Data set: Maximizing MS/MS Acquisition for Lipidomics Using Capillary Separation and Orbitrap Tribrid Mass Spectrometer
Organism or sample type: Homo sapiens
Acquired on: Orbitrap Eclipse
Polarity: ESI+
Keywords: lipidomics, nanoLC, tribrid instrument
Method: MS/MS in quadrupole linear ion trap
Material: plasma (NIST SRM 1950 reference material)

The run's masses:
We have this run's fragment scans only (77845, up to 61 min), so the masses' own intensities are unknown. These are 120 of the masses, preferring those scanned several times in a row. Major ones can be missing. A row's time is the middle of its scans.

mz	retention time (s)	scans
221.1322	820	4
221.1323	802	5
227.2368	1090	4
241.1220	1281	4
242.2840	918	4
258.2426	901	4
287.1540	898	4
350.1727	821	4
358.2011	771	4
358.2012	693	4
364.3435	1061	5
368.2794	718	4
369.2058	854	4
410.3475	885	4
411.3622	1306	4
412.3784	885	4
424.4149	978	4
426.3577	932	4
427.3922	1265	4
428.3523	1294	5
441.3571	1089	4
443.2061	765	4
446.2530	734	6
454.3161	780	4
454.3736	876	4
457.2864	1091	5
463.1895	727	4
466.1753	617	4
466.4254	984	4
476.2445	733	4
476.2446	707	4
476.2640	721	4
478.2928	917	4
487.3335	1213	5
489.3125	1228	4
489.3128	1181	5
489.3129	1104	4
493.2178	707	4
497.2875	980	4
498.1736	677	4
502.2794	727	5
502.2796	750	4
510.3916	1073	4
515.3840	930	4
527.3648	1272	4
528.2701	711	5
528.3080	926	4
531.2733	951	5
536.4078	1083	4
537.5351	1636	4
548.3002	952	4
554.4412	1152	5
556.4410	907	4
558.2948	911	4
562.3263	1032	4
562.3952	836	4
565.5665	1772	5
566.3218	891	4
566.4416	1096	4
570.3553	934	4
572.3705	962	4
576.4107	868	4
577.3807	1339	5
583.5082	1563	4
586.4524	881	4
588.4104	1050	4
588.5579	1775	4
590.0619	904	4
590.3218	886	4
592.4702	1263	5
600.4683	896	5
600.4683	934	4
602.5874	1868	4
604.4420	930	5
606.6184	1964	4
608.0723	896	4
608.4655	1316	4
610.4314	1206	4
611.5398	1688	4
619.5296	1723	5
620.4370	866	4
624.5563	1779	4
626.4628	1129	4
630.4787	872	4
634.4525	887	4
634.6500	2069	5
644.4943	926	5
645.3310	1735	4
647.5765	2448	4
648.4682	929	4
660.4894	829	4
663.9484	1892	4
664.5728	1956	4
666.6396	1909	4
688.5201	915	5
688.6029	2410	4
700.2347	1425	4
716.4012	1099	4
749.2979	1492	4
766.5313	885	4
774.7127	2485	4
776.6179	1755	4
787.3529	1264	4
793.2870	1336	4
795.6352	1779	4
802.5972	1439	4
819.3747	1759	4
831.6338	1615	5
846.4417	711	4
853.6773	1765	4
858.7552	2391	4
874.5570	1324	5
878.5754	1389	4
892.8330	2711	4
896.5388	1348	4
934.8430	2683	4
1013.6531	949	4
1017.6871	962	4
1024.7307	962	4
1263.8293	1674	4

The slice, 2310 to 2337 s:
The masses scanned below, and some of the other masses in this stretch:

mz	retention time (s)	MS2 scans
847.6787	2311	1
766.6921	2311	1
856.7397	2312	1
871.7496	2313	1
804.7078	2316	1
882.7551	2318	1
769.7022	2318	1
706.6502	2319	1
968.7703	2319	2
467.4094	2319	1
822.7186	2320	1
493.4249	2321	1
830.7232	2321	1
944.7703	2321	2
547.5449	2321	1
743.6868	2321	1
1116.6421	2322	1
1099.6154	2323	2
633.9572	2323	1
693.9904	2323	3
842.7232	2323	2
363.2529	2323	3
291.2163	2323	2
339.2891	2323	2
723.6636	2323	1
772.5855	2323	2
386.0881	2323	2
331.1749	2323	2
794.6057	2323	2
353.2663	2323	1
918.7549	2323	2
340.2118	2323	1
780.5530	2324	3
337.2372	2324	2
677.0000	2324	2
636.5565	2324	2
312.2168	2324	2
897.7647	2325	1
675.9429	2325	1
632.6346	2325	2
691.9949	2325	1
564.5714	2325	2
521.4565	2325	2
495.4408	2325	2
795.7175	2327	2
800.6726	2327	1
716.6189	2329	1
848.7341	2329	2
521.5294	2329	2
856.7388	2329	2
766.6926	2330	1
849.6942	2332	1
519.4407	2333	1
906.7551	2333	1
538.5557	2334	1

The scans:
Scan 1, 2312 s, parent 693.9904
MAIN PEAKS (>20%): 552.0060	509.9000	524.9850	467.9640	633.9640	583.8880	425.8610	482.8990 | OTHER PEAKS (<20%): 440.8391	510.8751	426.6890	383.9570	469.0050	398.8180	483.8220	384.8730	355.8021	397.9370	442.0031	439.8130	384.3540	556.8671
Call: Reads as inorganic or metal-containing ion. Confidence 0.65.

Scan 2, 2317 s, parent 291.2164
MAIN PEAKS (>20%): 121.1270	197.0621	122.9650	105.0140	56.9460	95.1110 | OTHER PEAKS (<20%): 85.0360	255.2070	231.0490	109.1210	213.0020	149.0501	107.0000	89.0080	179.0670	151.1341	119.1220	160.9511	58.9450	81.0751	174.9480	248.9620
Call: Formula: undetermined. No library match.

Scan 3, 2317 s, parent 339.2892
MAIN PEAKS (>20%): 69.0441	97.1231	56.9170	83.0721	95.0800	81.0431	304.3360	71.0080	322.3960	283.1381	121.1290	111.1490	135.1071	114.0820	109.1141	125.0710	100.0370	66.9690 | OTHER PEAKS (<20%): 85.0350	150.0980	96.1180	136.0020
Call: Formula: undetermined. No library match.

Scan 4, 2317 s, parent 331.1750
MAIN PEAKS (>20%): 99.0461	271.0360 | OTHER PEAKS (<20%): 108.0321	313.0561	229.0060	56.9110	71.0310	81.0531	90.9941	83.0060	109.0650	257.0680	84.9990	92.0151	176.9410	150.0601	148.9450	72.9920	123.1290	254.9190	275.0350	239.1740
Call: Formula: undetermined. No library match.

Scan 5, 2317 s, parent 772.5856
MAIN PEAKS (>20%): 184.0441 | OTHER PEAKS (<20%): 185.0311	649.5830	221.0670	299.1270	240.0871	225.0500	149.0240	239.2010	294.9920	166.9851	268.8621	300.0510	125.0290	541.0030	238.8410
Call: Tentative composition C43H83NO8P+.

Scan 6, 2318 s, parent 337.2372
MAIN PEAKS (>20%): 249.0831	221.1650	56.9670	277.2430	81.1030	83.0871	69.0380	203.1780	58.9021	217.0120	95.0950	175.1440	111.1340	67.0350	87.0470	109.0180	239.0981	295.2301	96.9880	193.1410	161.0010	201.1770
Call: Tentative composition C20H33O4+. Some main peaks are unassigned, so the spectrum may be mixed.

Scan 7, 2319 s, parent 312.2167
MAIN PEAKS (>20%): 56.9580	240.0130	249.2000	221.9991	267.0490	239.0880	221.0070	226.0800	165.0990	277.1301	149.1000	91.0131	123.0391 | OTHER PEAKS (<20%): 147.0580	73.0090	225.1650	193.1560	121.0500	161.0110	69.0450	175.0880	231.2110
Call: Tentative composition C17H30NO4+. Some main peaks are unassigned, so the spectrum may be mixed.

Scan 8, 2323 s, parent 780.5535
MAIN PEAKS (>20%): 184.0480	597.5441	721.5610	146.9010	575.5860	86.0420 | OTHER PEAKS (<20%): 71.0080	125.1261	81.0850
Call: Tentative composition C44H79NO8P+. Confidence 0.74.
Assigned peaks:
  597.5441: C37H73O5+

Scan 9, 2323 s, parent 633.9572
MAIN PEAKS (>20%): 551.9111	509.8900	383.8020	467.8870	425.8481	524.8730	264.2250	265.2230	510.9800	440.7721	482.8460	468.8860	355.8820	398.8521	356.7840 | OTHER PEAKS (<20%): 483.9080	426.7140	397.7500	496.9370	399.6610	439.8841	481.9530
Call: Reads as inorganic or metal-containing ion. Confidence 0.65.

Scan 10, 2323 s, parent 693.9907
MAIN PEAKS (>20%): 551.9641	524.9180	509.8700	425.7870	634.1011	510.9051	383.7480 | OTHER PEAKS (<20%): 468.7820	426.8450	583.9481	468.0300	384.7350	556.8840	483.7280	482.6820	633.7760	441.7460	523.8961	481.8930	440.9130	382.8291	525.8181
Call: Reads as inorganic or metal-containing ion. Confidence 0.65.

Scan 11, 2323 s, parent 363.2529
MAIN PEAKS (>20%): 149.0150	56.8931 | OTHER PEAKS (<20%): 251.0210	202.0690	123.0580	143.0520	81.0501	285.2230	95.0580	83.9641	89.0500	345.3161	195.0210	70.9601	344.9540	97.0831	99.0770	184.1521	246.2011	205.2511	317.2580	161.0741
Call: Composition C22H35O4+; not identified further. This scan alone may not settle the call. Some main peaks are unassigned, so the spectrum may be mixed.

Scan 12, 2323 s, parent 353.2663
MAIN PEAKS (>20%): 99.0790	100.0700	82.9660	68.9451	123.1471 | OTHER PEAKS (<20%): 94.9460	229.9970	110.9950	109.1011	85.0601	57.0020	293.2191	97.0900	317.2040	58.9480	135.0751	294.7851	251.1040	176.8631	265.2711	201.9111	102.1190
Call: Formula: undetermined. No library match.

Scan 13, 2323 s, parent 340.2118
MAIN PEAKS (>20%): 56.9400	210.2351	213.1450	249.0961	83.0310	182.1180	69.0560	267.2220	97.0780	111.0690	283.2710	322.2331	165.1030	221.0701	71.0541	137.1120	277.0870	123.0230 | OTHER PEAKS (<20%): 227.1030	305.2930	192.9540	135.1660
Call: Tentative composition C18H30NO5+.

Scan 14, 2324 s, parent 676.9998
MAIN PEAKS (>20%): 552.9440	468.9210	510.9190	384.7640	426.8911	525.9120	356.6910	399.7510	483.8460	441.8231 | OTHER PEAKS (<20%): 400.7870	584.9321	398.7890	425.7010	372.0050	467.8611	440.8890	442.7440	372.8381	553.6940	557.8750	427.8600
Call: Reads as inorganic or metal-containing ion. Confidence 0.65.

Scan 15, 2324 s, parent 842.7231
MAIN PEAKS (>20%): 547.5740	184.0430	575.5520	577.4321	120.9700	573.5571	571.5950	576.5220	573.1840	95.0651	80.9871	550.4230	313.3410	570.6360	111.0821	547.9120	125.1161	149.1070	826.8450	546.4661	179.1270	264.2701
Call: Tentative composition C53H96NO6+. Some main peaks are unassigned, so the spectrum may be mixed.

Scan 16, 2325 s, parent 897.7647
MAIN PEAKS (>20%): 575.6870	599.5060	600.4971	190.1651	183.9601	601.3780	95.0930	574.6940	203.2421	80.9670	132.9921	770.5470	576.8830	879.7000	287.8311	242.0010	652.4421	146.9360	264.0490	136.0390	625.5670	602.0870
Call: Tentative composition C56H101N2O6+. Another ion of the same compound would help confirm this.

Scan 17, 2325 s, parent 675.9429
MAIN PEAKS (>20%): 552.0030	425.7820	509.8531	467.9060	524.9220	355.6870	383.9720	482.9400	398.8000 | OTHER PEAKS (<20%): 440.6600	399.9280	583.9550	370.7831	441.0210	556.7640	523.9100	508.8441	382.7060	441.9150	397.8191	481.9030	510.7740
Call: Reads as inorganic or metal-containing ion. Confidence 0.65.

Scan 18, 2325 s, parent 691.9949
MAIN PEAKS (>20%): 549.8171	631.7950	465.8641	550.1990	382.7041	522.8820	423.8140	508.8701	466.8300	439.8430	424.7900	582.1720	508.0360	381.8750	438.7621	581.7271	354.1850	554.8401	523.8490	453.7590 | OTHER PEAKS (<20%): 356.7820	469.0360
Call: Reads as inorganic or metal-containing ion. Confidence 0.65.

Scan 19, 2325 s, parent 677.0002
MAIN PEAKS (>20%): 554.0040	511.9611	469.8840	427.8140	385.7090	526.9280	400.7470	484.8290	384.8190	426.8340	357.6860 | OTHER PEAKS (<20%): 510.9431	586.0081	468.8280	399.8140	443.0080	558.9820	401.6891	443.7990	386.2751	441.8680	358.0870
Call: Reads as inorganic or metal-containing ion. Confidence 0.65.

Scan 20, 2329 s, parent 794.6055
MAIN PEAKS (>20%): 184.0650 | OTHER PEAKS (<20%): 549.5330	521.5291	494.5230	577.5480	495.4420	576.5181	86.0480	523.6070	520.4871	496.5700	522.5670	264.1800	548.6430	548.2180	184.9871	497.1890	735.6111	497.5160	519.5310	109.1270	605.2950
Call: A weak lead: PC 38:3, C46H86NO8P, [M+H-H2O]+. Confidence 0.57.
Assigned peaks:
  521.5291: C35H69O2+
  520.4871: C37H62N+

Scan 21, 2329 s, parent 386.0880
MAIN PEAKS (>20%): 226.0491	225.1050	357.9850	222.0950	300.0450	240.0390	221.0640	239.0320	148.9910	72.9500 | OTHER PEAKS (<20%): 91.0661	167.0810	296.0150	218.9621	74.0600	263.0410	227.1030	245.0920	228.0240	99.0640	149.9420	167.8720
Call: Formula: undetermined. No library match.

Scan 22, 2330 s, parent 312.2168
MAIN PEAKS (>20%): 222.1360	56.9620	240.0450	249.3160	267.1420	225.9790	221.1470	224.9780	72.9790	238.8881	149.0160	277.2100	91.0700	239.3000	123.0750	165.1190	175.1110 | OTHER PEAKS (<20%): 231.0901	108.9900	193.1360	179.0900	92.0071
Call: Tentative composition C17H30NO4+. Some main peaks are unassigned, so the spectrum may be mixed.

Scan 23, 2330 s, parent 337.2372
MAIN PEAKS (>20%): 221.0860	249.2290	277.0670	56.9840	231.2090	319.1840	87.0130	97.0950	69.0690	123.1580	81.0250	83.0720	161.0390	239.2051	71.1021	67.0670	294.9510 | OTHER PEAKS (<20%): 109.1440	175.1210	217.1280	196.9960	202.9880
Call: Tentative composition C20H33O4+. Some main peaks are unassigned, so the spectrum may be mixed.

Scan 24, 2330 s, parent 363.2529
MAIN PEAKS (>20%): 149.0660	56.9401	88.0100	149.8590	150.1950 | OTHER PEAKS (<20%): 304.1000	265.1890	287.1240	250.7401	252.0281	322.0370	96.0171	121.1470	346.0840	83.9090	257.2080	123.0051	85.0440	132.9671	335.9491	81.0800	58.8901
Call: Tentative composition C22H35O4+. Some main peaks are unassigned, so the spectrum may be mixed.

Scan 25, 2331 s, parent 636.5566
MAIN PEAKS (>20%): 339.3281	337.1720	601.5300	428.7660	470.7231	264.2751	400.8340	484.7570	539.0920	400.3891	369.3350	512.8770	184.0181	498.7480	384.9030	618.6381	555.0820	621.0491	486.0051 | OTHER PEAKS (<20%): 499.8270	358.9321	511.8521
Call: Tentative composition C39H74NO5+. This scan alone may not settle the call. Some main peaks are unassigned, so the spectrum may be mixed.

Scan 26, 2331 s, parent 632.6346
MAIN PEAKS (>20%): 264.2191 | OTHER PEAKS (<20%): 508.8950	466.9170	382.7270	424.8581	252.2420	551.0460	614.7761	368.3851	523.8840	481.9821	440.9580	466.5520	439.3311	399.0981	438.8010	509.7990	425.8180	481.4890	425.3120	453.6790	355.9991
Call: Tentative composition C42H82NO2+. This scan alone may not settle the call. Some main peaks are unassigned, so the spectrum may be mixed.

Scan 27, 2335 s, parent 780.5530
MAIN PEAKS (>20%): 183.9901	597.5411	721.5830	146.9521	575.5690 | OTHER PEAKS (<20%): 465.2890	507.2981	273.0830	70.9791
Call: Tentative composition C44H79NO8P+.

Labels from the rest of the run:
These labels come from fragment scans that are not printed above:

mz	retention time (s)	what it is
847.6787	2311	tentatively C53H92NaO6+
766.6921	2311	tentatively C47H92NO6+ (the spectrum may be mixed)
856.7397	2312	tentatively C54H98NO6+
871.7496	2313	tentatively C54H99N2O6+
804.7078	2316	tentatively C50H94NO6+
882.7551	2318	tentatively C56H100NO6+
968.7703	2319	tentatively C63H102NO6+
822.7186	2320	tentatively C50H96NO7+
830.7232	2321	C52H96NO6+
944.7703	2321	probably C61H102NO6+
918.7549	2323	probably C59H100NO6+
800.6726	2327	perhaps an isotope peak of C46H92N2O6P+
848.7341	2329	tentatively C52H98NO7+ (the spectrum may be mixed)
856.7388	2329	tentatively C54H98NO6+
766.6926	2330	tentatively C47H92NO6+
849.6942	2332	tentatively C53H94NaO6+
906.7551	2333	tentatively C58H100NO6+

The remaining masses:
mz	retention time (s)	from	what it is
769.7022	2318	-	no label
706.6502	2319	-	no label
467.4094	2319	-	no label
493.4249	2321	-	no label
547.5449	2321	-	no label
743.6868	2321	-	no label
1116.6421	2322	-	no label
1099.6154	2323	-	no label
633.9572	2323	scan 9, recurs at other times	probably an inorganic or metal-containing ion (perhaps background, or a peak's tail)
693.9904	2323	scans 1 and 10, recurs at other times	probably an inorganic or metal-containing ion (perhaps background, or a peak's tail)
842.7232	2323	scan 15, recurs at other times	tentatively C53H96NO6+ (the spectrum may be mixed) (perhaps background, or a peak's tail)
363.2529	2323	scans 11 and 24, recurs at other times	probably C22H35O4+ (the spectrum may be mixed) (perhaps background, or a peak's tail)
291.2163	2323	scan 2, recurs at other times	no label (perhaps background, or a peak's tail)
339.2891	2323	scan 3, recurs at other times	no label (perhaps background, or a peak's tail)
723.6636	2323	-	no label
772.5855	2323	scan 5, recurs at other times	tentatively C43H83NO8P+ (perhaps background, or a peak's tail)
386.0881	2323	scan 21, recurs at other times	no label (perhaps background, or a peak's tail)
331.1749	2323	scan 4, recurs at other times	no label (perhaps background, or a peak's tail)
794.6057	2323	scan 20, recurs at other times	tentatively PC 38:3, C46H86NO8P [M+H-H2O]+ (perhaps background, or a peak's tail)
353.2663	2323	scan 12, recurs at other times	no label (perhaps background, or a peak's tail)
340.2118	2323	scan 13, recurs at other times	tentatively C18H30NO5+ (perhaps background, or a peak's tail)
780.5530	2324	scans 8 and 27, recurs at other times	tentatively C44H79NO8P+ (perhaps background, or a peak's tail)
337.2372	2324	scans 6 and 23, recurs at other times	tentatively C20H33O4+ (the spectrum may be mixed) (perhaps background, or a peak's tail)
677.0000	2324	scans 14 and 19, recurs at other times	probably an inorganic or metal-containing ion (perhaps background, or a peak's tail)
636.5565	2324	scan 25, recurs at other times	tentatively C39H74NO5+ (the spectrum may be mixed) (perhaps background, or a peak's tail)
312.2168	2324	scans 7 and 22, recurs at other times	tentatively C17H30NO4+ (the spectrum may be mixed) (perhaps background, or a peak's tail)
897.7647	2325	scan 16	tentatively C56H101N2O6+
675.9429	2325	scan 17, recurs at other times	probably an inorganic or metal-containing ion (perhaps background, or a peak's tail)
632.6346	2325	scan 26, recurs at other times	tentatively C42H82NO2+ (the spectrum may be mixed) (perhaps background, or a peak's tail)
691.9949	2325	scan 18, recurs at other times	probably an inorganic or metal-containing ion (perhaps background, or a peak's tail)
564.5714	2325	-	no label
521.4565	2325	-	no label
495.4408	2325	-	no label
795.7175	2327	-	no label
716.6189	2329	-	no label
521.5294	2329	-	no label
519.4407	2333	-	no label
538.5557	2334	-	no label